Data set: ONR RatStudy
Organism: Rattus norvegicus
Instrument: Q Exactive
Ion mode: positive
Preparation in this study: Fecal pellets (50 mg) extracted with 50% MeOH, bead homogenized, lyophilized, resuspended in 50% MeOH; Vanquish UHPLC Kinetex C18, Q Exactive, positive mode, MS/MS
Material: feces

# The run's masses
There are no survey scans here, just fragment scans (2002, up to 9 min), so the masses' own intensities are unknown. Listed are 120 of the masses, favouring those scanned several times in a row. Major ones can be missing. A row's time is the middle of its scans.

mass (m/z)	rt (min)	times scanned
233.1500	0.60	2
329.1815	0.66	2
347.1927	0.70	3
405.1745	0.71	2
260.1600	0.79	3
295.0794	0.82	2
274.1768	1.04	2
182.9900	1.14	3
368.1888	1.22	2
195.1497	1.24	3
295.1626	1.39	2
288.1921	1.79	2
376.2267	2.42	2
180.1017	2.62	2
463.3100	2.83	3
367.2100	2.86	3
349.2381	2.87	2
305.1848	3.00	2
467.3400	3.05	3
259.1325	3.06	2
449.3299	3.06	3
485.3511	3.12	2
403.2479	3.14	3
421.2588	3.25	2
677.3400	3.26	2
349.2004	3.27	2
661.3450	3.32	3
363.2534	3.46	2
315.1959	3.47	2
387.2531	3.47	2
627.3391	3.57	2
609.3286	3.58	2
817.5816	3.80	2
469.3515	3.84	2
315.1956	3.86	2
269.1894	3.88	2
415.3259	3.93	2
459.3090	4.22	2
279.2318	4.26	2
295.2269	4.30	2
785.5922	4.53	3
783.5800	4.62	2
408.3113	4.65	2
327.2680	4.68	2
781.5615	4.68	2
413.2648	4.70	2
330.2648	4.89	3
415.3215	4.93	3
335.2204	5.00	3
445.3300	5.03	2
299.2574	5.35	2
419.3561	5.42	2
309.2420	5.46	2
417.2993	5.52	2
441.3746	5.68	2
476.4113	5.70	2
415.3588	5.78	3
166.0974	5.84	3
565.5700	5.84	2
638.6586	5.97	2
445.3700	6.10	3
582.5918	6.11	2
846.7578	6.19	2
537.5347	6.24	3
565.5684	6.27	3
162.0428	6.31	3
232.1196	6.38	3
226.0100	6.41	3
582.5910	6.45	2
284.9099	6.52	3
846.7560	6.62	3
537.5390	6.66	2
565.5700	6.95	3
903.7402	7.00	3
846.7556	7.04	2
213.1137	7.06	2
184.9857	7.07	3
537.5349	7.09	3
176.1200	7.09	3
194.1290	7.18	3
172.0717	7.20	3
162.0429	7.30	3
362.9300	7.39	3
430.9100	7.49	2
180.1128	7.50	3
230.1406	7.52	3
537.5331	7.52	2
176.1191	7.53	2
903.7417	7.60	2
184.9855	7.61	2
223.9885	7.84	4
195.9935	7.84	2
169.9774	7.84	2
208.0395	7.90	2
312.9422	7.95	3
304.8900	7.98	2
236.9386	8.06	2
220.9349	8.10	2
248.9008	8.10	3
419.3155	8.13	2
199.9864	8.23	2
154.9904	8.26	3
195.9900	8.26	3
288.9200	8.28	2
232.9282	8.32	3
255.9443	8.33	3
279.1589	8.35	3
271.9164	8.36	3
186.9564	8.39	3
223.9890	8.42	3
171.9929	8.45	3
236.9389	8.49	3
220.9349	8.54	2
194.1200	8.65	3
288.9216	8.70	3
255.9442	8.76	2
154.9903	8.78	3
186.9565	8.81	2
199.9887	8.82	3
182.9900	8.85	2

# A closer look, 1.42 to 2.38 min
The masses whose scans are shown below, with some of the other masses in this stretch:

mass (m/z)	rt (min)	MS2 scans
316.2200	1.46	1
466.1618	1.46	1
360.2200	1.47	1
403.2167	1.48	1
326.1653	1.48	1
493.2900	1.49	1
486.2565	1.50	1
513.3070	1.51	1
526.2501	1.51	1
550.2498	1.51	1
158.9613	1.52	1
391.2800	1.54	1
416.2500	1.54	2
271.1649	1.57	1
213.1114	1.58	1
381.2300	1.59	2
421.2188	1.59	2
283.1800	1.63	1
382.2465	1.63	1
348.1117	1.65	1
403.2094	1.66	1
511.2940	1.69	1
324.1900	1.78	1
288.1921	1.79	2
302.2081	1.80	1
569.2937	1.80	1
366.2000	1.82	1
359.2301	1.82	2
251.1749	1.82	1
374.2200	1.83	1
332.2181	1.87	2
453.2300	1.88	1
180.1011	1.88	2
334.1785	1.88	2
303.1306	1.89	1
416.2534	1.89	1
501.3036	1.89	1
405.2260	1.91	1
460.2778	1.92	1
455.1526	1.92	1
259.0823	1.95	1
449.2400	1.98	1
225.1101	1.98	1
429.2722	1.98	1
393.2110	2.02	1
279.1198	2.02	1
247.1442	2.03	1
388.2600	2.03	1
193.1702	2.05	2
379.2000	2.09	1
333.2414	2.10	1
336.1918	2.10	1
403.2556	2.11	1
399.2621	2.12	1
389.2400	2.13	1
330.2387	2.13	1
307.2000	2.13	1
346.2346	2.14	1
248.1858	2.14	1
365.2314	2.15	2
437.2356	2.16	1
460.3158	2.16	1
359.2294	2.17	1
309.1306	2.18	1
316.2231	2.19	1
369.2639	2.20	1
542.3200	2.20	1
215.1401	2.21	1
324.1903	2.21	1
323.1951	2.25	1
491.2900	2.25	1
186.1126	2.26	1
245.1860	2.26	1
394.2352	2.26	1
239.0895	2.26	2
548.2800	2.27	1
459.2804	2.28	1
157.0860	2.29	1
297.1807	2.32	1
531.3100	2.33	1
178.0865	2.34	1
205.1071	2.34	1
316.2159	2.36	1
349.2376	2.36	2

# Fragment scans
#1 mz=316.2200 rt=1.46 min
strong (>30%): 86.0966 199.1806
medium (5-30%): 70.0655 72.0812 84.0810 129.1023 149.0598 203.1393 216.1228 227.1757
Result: Fragments with one fitting formula: 86.0966 C5H12N+, 84.0810 C5H10N+, 72.0812 C4H10N+, 70.0655 C4H8N+. Possible markers: 86.0966 (leucine or isoleucine immonium), 70.0655 (proline immonium).

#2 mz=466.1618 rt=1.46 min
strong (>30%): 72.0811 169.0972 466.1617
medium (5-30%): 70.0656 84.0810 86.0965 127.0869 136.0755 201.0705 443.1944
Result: Fragments with one fitting formula: 86.0965 C5H12N+, 84.0810 C5H10N+, 72.0811 C4H10N+, 70.0656 C4H8N+. Possible markers: 86.0965 (leucine or isoleucine immonium), 84.0810 (lysine or pipecolate immonium), 70.0656 (proline immonium). Ranked ion formulas (unconfirmed): C24H24N3O7+, score 0.17.

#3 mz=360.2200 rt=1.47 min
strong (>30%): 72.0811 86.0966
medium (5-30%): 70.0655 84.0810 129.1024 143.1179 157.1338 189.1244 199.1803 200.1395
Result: Fragments with one fitting formula: 86.0966 C5H12N+, 84.0810 C5H10N+, 72.0811 C4H10N+, 70.0655 C4H8N+. Possible markers: 86.0966 (leucine or isoleucine immonium), 84.0810 (lysine or pipecolate immonium), 70.0655 (proline immonium).

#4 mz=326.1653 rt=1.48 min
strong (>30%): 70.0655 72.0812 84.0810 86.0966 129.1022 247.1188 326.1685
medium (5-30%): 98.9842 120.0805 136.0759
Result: Fragments with one fitting formula: 120.0805 C8H10N+, 86.0966 C5H12N+, 84.0810 C5H10N+, 72.0812 C4H10N+, 70.0655 C4H8N+. Possible markers: 120.0805 (phenylalanine immonium), 86.0966 (leucine or isoleucine immonium), 84.0810 (lysine or pipecolate immonium).

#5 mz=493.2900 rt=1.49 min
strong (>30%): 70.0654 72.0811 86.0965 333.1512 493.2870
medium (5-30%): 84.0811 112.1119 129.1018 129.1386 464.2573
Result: Fragments with one fitting formula: 129.1386 C7H17N2+, 112.1119 C7H14N+, 86.0965 C5H12N+, 84.0811 C5H10N+, 72.0811 C4H10N+, 70.0654 C4H8N+. Possible markers: 86.0965 (leucine or isoleucine immonium), 84.0811 (lysine or pipecolate immonium), 70.0654 (proline immonium).

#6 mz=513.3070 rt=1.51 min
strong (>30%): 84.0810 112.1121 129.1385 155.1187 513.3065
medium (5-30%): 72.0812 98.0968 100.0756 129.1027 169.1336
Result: Fragments with one fitting formula: 155.1187 C8H15N2O+, 129.1385 C7H17N2+, 129.1027 C6H13N2O+, 112.1121 C7H14N+, 98.0968 C6H12N+, 84.0810 C5H10N+, 72.0812 C4H10N+. Possible markers: 84.0810 (lysine or pipecolate immonium). Ranked ion formulas (unconfirmed): C28H41N4O5+, score 0.22.

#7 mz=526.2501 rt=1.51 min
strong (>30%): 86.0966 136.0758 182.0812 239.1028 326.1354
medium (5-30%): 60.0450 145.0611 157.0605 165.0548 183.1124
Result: Ion C23H36N5O9+, likely [M+H]+ of C23H35N5O9; structure open. Likely class: Polypeptides.
Candidates for C23H35N5O9 [M+H]+, with the chance of each:
- 0.21 CC(C)CC(N)C(=O)NC(CO)C(=O)NC(CO)C(=O)NCC(=O)NC(Cc1ccc(O)cc1)C(=O)O (in silico)
- 0.79 something else
Annotated peaks:
- m/z 326.1354 C14H20N3O6+
- m/z 239.1028 C11H15N2O4+
- m/z 183.1124 C9H15N2O2+
- m/z 182.0812 C9H12NO3+
- m/z 165.0548 C9H9O3+
- m/z 157.0605 C6H9N2O3+
- m/z 145.0611 C5H9N2O3+
- m/z 136.0758 C8H10NO+
- m/z 86.0966 C5H12N+
- m/z 60.0450 C2H6NO+

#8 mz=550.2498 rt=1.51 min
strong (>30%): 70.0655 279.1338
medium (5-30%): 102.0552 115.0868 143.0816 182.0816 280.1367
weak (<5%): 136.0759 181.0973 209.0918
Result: Composition C25H36N5O9+; not identified further.
Annotated peaks:
- m/z 279.1338 C14H19N2O4+
- m/z 209.0918 C10H13N2O3+
- m/z 182.0816 C9H12NO3+
- m/z 181.0973 C9H13N2O2+
- m/z 143.0816 C6H11N2O2+
- m/z 136.0759 C8H10NO+
- m/z 115.0868 C5H11N2O+
- m/z 102.0552 C4H8NO2+
- m/z 70.0655 C4H8N+

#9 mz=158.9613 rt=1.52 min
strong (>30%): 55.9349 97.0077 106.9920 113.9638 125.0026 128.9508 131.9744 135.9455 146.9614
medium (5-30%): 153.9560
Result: Reads as salt cluster ion.

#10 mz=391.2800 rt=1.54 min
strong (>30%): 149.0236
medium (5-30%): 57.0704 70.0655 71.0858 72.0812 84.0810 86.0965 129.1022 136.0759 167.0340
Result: Fragments with one fitting formula: 86.0965 C5H12N+, 84.0810 C5H10N+, 72.0812 C4H10N+, 71.0858 C5H11+, 70.0655 C4H8N+, 57.0704 C4H9+. Possible markers: 86.0965 (leucine or isoleucine immonium), 84.0810 (lysine or pipecolate immonium).

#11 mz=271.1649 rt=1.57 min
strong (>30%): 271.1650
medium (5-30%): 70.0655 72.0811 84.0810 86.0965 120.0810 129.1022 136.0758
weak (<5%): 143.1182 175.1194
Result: Ion formula probably C13H23N2O4+.
Annotated peaks:
- m/z 271.1650 precursor
- m/z 143.1182 C7H15N2O+
- m/z 136.0758 C8H10NO+
- m/z 129.1022 C6H13N2O+
- m/z 120.0810 C8H10N+
- m/z 86.0965 C5H12N+
- m/z 84.0810 C5H10N+
- m/z 72.0811 C4H10N+
- m/z 70.0655 C4H8N+

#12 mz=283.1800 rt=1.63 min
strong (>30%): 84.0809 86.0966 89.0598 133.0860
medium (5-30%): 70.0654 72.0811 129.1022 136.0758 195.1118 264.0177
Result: Fragments with one fitting formula: 89.0598 C4H9O2+, 86.0966 C5H12N+, 84.0809 C5H10N+, 72.0811 C4H10N+, 70.0654 C4H8N+. Possible markers: 89.0598 (polyethylene glycol unit), 86.0966 (leucine or isoleucine immonium), 84.0809 (lysine or pipecolate immonium). Ranked ion formulas (unconfirmed): C10H27N4O3S+, score 0.10.

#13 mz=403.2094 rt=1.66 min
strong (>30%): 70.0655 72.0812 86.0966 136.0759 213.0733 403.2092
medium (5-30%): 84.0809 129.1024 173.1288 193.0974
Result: Fragments with one fitting formula: 86.0966 C5H12N+, 84.0809 C5H10N+, 72.0812 C4H10N+, 70.0655 C4H8N+. Possible markers: 86.0966 (leucine or isoleucine immonium), 84.0809 (lysine or pipecolate immonium), 70.0655 (proline immonium).

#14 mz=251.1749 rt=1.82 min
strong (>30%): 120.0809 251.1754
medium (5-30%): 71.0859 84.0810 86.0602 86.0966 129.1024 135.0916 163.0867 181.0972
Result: Composition C14H23N2O2+; not identified further.
Annotated peaks:
- m/z 251.1754 precursor
- m/z 181.0972 C9H13N2O2+
- m/z 163.0867 C9H11N2O+
- m/z 135.0916 C8H11N2+
- m/z 129.1024 C6H13N2O+
- m/z 120.0809 C8H10N+
- m/z 86.0966 C5H12N+
- m/z 86.0602 C4H8NO+
- m/z 84.0810 C5H10N+
- m/z 71.0859 C5H11+

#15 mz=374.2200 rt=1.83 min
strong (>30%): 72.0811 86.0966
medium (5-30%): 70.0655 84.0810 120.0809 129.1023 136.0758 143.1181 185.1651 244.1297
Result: Fragments with one fitting formula: 120.0809 C8H10N+, 86.0966 C5H12N+, 84.0810 C5H10N+, 72.0811 C4H10N+, 70.0655 C4H8N+. Possible markers: 86.0966 (leucine or isoleucine immonium), 84.0810 (lysine or pipecolate immonium), 70.0655 (proline immonium). Ranked ion formulas (unconfirmed): C17H33N3O4P+, score 0.10.

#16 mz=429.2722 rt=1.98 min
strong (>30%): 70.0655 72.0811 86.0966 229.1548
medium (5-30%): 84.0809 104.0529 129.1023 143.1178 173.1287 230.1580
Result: Ion C20H37N4O6+, likely [M+H]+ of C20H36N4O6; structure open.
Candidates for C20H36N4O6 [M+H]+, with the chance of each:
- 0.09 CCC(C)C(NC(=O)C1CCCN1C(=O)C(NC(=O)C(N)C(C)O)C(C)C)C(=O)O (in silico)
- 0.03 CC(C)CC(NC(=O)C1CCCN1C(=O)C(NC(=O)C(N)C(C)O)C(C)C)C(=O)O (in silico)
- 0.88 something else
Annotated peaks:
- m/z 229.1548 C11H21N2O3+
- m/z 173.1287 C8H17N2O2+
- m/z 143.1178 C7H15N2O+
- m/z 129.1023 C6H13N2O+
- m/z 86.0966 C5H12N+
- m/z 84.0809 C5H10N+
- m/z 72.0811 C4H10N+
- m/z 70.0655 C4H8N+

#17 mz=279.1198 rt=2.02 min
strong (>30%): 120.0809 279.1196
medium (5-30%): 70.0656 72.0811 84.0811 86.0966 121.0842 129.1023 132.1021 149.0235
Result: Fragments with one fitting formula: 120.0809 C8H10N+, 86.0966 C5H12N+, 84.0811 C5H10N+, 72.0811 C4H10N+, 70.0656 C4H8N+. Possible markers: 120.0809 (phenylalanine immonium), 86.0966 (leucine or isoleucine immonium).

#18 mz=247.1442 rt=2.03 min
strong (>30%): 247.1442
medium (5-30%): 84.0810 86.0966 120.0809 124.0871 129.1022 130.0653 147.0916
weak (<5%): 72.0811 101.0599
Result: Composition C14H19N2O2+; not identified further.
Annotated peaks:
- m/z 247.1442 precursor
- m/z 147.0916 C9H11N2+
- m/z 130.0653 C9H8N+
- m/z 129.1022 C6H13N2O+
- m/z 120.0809 C8H10N+
- m/z 101.0599 C5H9O2+
- m/z 86.0966 C5H12N+
- m/z 84.0810 C5H10N+
- m/z 72.0811 C4H10N+

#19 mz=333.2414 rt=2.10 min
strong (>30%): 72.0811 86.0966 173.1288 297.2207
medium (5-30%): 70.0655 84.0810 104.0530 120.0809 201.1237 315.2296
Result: Losses from the precursor: 2 H2O to 297.2207. Fragments with one fitting formula: 120.0809 C8H10N+, 86.0966 C5H12N+, 84.0810 C5H10N+, 72.0811 C4H10N+, 70.0655 C4H8N+. Possible markers: 120.0809 (phenylalanine immonium), 86.0966 (leucine or isoleucine immonium), 84.0810 (lysine or pipecolate immonium).

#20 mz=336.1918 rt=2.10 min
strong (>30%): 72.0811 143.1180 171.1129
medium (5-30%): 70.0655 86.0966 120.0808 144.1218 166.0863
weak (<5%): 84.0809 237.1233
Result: [M+H]+ of C17H25N3O4; a weak lead is Ala-Val-Phe, CC(N)C(=O)NC(C(=O)NC(Cc1ccccc1)C(=O)O)C(C)C or something close to it. Likely class: Polypeptides.
Candidates for C17H25N3O4 [M+H]+, with the chance of each:
- 0.25 Ala-Val-Phe, CC(N)C(=O)NC(C(=O)NC(Cc1ccccc1)C(=O)O)C(C)C
- 0.07 Val-Ala-Phe, CC(NC(=O)C(N)C(C)C)C(=O)NC(Cc1ccccc1)C(=O)O
- 0.68 something else
Annotated peaks:
- m/z 237.1233 C12H17N2O3+
- m/z 171.1129 C8H15N2O2+
- m/z 166.0863 C9H12NO2+
- m/z 143.1180 C7H15N2O+
- m/z 120.0808 C8H10N+
- m/z 86.0966 C5H12N+
- m/z 84.0809 C5H10N+
- m/z 72.0811 C4H10N+
- m/z 70.0655 C4H8N+

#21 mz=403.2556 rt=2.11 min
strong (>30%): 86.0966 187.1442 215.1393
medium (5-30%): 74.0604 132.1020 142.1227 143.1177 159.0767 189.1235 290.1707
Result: Ion C18H35N4O6+, likely [M+H]+ of C18H34N4O6; structure open.
Annotated peaks:
- m/z 290.1707 C12H24N3O5+
- m/z 215.1393 C10H19N2O3+
- m/z 189.1235 C8H17N2O3+
- m/z 187.1442 C9H19N2O2+
- m/z 159.0767 C6H11N2O3+
- m/z 143.1177 C7H15N2O+
- m/z 142.1227 C8H16NO+
- m/z 132.1020 C6H14NO2+
- m/z 86.0966 C5H12N+
- m/z 74.0604 C3H8NO+

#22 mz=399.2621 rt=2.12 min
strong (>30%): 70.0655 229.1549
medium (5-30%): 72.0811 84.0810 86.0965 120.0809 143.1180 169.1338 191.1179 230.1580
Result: [M+H]+ of C19H34N4O5; a weak lead is CCC(C)C(NC(=O)C1CCCN1C(=O)C(NC(=O)C(C)N)C(C)C)C(=O)O or something close to it.
Candidates for C19H34N4O5 [M+H]+, with the chance of each:
- 0.12 CCC(C)C(NC(=O)C1CCCN1C(=O)C(NC(=O)C(C)N)C(C)C)C(=O)O
- 0.04 CCC(C)C(NC(=O)C1CCCN1C(=O)C(C)NC(=O)C(N)C(C)C)C(=O)O (in silico)
- 0.84 something else
Annotated peaks:
- m/z 229.1549 C11H21N2O3+
- m/z 191.1179 C11H15N2O+
- m/z 169.1338 C9H17N2O+
- m/z 143.1180 C7H15N2O+
- m/z 120.0809 C8H10N+
- m/z 86.0965 C5H12N+
- m/z 84.0810 C5H10N+
- m/z 72.0811 C4H10N+
- m/z 70.0655 C4H8N+

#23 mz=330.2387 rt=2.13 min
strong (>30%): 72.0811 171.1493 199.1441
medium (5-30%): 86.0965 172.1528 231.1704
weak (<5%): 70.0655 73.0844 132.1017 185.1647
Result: Ion C16H32N3O4+, likely [M+H]+ of C16H31N3O4; structure open.
Candidates for C16H31N3O4 [M+H]+, with the chance of each:
- 0.29 Val-Val-Leu, CC(C)CC(NC(=O)C(NC(=O)C(N)C(C)C)C(C)C)C(=O)O
- 0.18 Val-Val-Ile, CCC(C)C(NC(=O)C(NC(=O)C(N)C(C)C)C(C)C)C(=O)O
- 0.53 something else
Annotated peaks:
- m/z 231.1704 C11H23N2O3+
- m/z 199.1441 C10H19N2O2+
- m/z 185.1647 C10H21N2O+
- m/z 171.1493 C9H19N2O+
- m/z 86.0965 C5H12N+
- m/z 72.0811 C4H10N+
- m/z 70.0655 C4H8N+

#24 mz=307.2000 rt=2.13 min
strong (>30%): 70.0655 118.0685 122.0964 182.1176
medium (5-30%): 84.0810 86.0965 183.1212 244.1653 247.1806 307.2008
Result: Ion formula probably C17H27N2O3+. A better scan would help confirm this.
Annotated peaks:
- m/z 307.2008 precursor
- m/z 247.1806 C15H23N2O+
- m/z 182.1176 C10H16NO2+
- m/z 122.0964 C8H12N+
- m/z 86.0965 C5H12N+
- m/z 84.0810 C5H10N+
- m/z 70.0655 C4H8N+

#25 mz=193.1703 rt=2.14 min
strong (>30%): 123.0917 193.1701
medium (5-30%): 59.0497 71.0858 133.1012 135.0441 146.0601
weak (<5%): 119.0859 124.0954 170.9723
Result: Ion formula probably C12H21N2+.
Annotated peaks:
- m/z 193.1701 precursor
- m/z 123.0917 C7H11N2+
- m/z 119.0859 C9H11+
- m/z 71.0858 C5H11+

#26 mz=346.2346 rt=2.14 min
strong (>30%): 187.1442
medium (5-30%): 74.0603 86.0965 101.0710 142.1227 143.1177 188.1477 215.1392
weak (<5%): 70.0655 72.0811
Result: Ion C16H32N3O5+, likely [M+H]+ of C16H31N3O5; structure open. Likely class: Polypeptides.
Candidates for C16H31N3O5 [M+H]+, with the chance of each:
- 0.13 Thr-Ile-Ile, CCC(C)C(NC(=O)C(NC(=O)C(N)C(C)O)C(C)CC)C(=O)O
- 0.07 Thr-Ile-Leu, CCC(C)C(NC(=O)C(N)C(C)O)C(=O)NC(CC(C)C)C(=O)O
- 0.05 Thr-Leu-Ile, CCC(C)C(NC(=O)C(CC(C)C)NC(=O)C(N)C(C)O)C(=O)O
- 0.75 something else
Annotated peaks:
- m/z 215.1392 C10H19N2O3+
- m/z 187.1442 C9H19N2O2+
- m/z 143.1177 C7H15N2O+
- m/z 142.1227 C8H16NO+
- m/z 101.0710 C4H9N2O+
- m/z 86.0965 C5H12N+
- m/z 74.0603 C3H8NO+

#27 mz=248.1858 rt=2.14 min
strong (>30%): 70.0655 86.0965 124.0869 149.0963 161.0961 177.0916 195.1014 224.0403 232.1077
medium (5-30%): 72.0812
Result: Ion formula probably C12H26NO4+. The call may need more than this one scan.

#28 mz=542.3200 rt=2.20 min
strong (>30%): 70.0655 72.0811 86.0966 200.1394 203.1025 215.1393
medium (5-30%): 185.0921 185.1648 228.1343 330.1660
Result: [M+H]+ of C25H43N5O8; a weak lead is CC(C)CC(N)C(=O)NC(CC(=O)O)C(=O)NC(C(=O)N1CCCC1C(=O)NC(C(=O)O)C(C)C)C(C)C or something close to it.
Annotated peaks:
- m/z 330.1660 C14H24N3O6+
- m/z 228.1343 C10H18N3O3+
- m/z 215.1393 C10H19N2O3+
- m/z 203.1025 C8H15N2O4+
- m/z 200.1394 C9H18N3O2+
- m/z 185.1648 C10H21N2O+
- m/z 185.0921 C8H13N2O3+
- m/z 86.0966 C5H12N+
- m/z 72.0811 C4H10N+
- m/z 70.0655 C4H8N+

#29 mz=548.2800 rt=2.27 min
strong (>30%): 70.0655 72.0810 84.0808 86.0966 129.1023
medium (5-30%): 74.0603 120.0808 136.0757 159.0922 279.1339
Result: Fragments with one fitting formula: 120.0808 C8H10N+, 86.0966 C5H12N+, 84.0808 C5H10N+, 74.0603 C3H8NO+, 72.0810 C4H10N+, 70.0655 C4H8N+. Possible markers: 120.0808 (phenylalanine immonium), 86.0966 (leucine or isoleucine immonium), 84.0808 (lysine or pipecolate immonium). Ranked ion formulas (unconfirmed): C24H42N3O11+, score 0.08.

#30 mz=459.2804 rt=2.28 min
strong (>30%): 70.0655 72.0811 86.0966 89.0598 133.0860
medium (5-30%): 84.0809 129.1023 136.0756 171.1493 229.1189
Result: Ion C21H39N4O7+, likely [M+H]+ of C21H38N4O7; structure open.
Annotated peaks:
- m/z 229.1189 C10H17N2O4+
- m/z 171.1493 C9H19N2O+
- m/z 136.0756 C8H10NO+
- m/z 129.1023 C6H13N2O+
- m/z 89.0598 C4H9O2+
- m/z 86.0966 C5H12N+
- m/z 84.0809 C5H10N+
- m/z 72.0811 C4H10N+
- m/z 70.0655 C4H8N+

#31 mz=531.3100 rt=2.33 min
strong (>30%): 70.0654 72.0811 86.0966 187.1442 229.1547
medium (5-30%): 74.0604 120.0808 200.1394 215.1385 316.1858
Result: Fragments with one fitting formula: 120.0808 C8H10N+, 86.0966 C5H12N+, 74.0604 C3H8NO+, 72.0811 C4H10N+, 70.0654 C4H8N+. Possible markers: 120.0808 (phenylalanine immonium), 86.0966 (leucine or isoleucine immonium), 70.0654 (proline immonium).

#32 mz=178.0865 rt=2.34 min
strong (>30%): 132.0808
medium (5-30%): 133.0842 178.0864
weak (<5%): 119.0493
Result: Ion C10H12NO2+, likely [M+H]+ of C10H11NO2; structure open.
Candidates for C10H11NO2 [M+H]+, with the chance of each:
- 0.12 1,2,3,4-Tetrahydroisoquinoline-3-carboxylic acid, O=C(O)C1Cc2ccccc2CN1
- 0.03 O=C(O)C1NCCc2ccccc21
- 0.85 something else
Annotated peaks:
- m/z 178.0864 precursor
- m/z 132.0808 C9H10N+

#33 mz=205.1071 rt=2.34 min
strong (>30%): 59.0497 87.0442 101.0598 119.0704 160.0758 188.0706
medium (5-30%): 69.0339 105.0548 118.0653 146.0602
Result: Ion C9H17O5+, likely [M+H]+ of C9H16O5; structure open.
Candidates for C9H16O5 [M+H]+, with the chance of each:
- 0.11 [(2R)-4-methoxy-4-oxobutan-2-yl] (3R)-3-hydroxybutanoate, COC(=O)CC(C)OC(=O)CC(C)O (in silico)
- 0.89 something else
Annotated peaks:
- m/z 119.0704 C5H11O3+
- m/z 105.0548 C4H9O3+
- m/z 101.0598 C5H9O2+
- m/z 87.0442 C4H7O2+
- m/z 69.0339 C4H5O+
- m/z 59.0497 C3H7O+

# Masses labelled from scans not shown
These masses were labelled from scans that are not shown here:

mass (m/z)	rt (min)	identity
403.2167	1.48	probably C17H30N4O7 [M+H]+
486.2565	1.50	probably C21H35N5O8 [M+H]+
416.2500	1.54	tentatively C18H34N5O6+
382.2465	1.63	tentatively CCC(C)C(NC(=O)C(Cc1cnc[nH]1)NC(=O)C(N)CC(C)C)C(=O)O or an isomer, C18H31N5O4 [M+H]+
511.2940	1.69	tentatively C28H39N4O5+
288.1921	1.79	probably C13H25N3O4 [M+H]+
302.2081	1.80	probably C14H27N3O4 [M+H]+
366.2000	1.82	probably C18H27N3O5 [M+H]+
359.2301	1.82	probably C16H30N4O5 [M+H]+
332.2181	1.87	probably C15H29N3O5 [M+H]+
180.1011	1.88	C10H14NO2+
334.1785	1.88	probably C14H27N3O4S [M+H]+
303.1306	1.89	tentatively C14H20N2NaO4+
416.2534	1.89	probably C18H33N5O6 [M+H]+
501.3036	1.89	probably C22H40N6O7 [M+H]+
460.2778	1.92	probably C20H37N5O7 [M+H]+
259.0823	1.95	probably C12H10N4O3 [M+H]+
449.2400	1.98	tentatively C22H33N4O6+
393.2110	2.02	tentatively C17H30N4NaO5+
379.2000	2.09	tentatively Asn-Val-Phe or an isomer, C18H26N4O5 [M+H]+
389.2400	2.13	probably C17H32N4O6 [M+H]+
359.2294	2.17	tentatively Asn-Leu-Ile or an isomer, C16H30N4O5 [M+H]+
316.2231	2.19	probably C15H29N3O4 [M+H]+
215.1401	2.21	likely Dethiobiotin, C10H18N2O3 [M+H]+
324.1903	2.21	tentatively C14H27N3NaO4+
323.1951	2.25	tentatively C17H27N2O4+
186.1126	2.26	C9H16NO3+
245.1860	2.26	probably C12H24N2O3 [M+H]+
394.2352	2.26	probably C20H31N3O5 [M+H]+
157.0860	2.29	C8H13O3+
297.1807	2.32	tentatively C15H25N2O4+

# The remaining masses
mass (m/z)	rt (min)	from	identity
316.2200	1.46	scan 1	unknown
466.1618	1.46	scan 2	unknown
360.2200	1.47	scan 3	unknown
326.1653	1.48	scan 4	unknown
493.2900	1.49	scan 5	unknown
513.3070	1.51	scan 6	unknown
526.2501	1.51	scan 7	probably C23H35N5O9 [M+H]+
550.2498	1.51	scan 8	C25H36N5O9+
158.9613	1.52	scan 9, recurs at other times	probably a salt cluster ion (perhaps background, or a peak's tail)
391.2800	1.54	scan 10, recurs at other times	unknown (perhaps background, or a peak's tail)
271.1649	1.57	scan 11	tentatively C13H23N2O4+
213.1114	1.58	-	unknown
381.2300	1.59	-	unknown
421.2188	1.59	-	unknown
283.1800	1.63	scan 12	unknown
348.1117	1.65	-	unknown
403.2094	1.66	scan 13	unknown
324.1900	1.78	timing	probably [M+Na]+ of the molecule that gives 302.2081 (C14H27N3O4)
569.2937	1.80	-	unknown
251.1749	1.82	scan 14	C14H23N2O2+
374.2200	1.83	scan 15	unknown
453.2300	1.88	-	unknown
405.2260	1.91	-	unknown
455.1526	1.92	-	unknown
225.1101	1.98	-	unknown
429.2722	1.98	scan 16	probably C20H36N4O6 [M+H]+
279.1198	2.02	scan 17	unknown
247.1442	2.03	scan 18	C14H19N2O2+
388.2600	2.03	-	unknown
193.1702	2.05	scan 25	tentatively C12H21N2+
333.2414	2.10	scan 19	unknown
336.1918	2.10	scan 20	tentatively Ala-Val-Phe or an isomer, C17H25N3O4 [M+H]+
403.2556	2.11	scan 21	probably C18H34N4O6 [M+H]+
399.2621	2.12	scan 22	tentatively CCC(C)C(NC(=O)C1CCCN1C(=O)C(NC(=O)C(C)N)C(C)C)C(=O)O or an isomer, C19H34N4O5 [M+H]+
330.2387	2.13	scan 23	probably C16H31N3O4 [M+H]+
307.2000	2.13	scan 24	tentatively C17H27N2O3+
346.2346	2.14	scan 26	probably C16H31N3O5 [M+H]+
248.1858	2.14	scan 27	tentatively C12H26NO4+
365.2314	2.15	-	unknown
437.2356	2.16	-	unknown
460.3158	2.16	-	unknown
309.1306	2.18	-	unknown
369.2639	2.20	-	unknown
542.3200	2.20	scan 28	tentatively CC(C)CC(N)C(=O)NC(CC(=O)O)C(=O)NC(C(=O)N1CCCC1C(=O)NC(C(=O)O)C(C)C)C(C)C or an isomer, C25H43N5O8 [M+H]+
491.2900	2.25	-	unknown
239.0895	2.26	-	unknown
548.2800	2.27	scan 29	unknown
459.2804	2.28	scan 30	probably C21H38N4O7 [M+H]+
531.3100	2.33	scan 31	unknown
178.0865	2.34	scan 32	probably C10H11NO2 [M+H]+
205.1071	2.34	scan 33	probably C9H16O5 [M+H]+
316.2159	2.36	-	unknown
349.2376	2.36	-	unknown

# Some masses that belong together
- At 1.80 min, 2 masses probably come from one molecule, C14H27N3O4: 302.2081 [M+H]+ and 324.1900 [M+Na]+.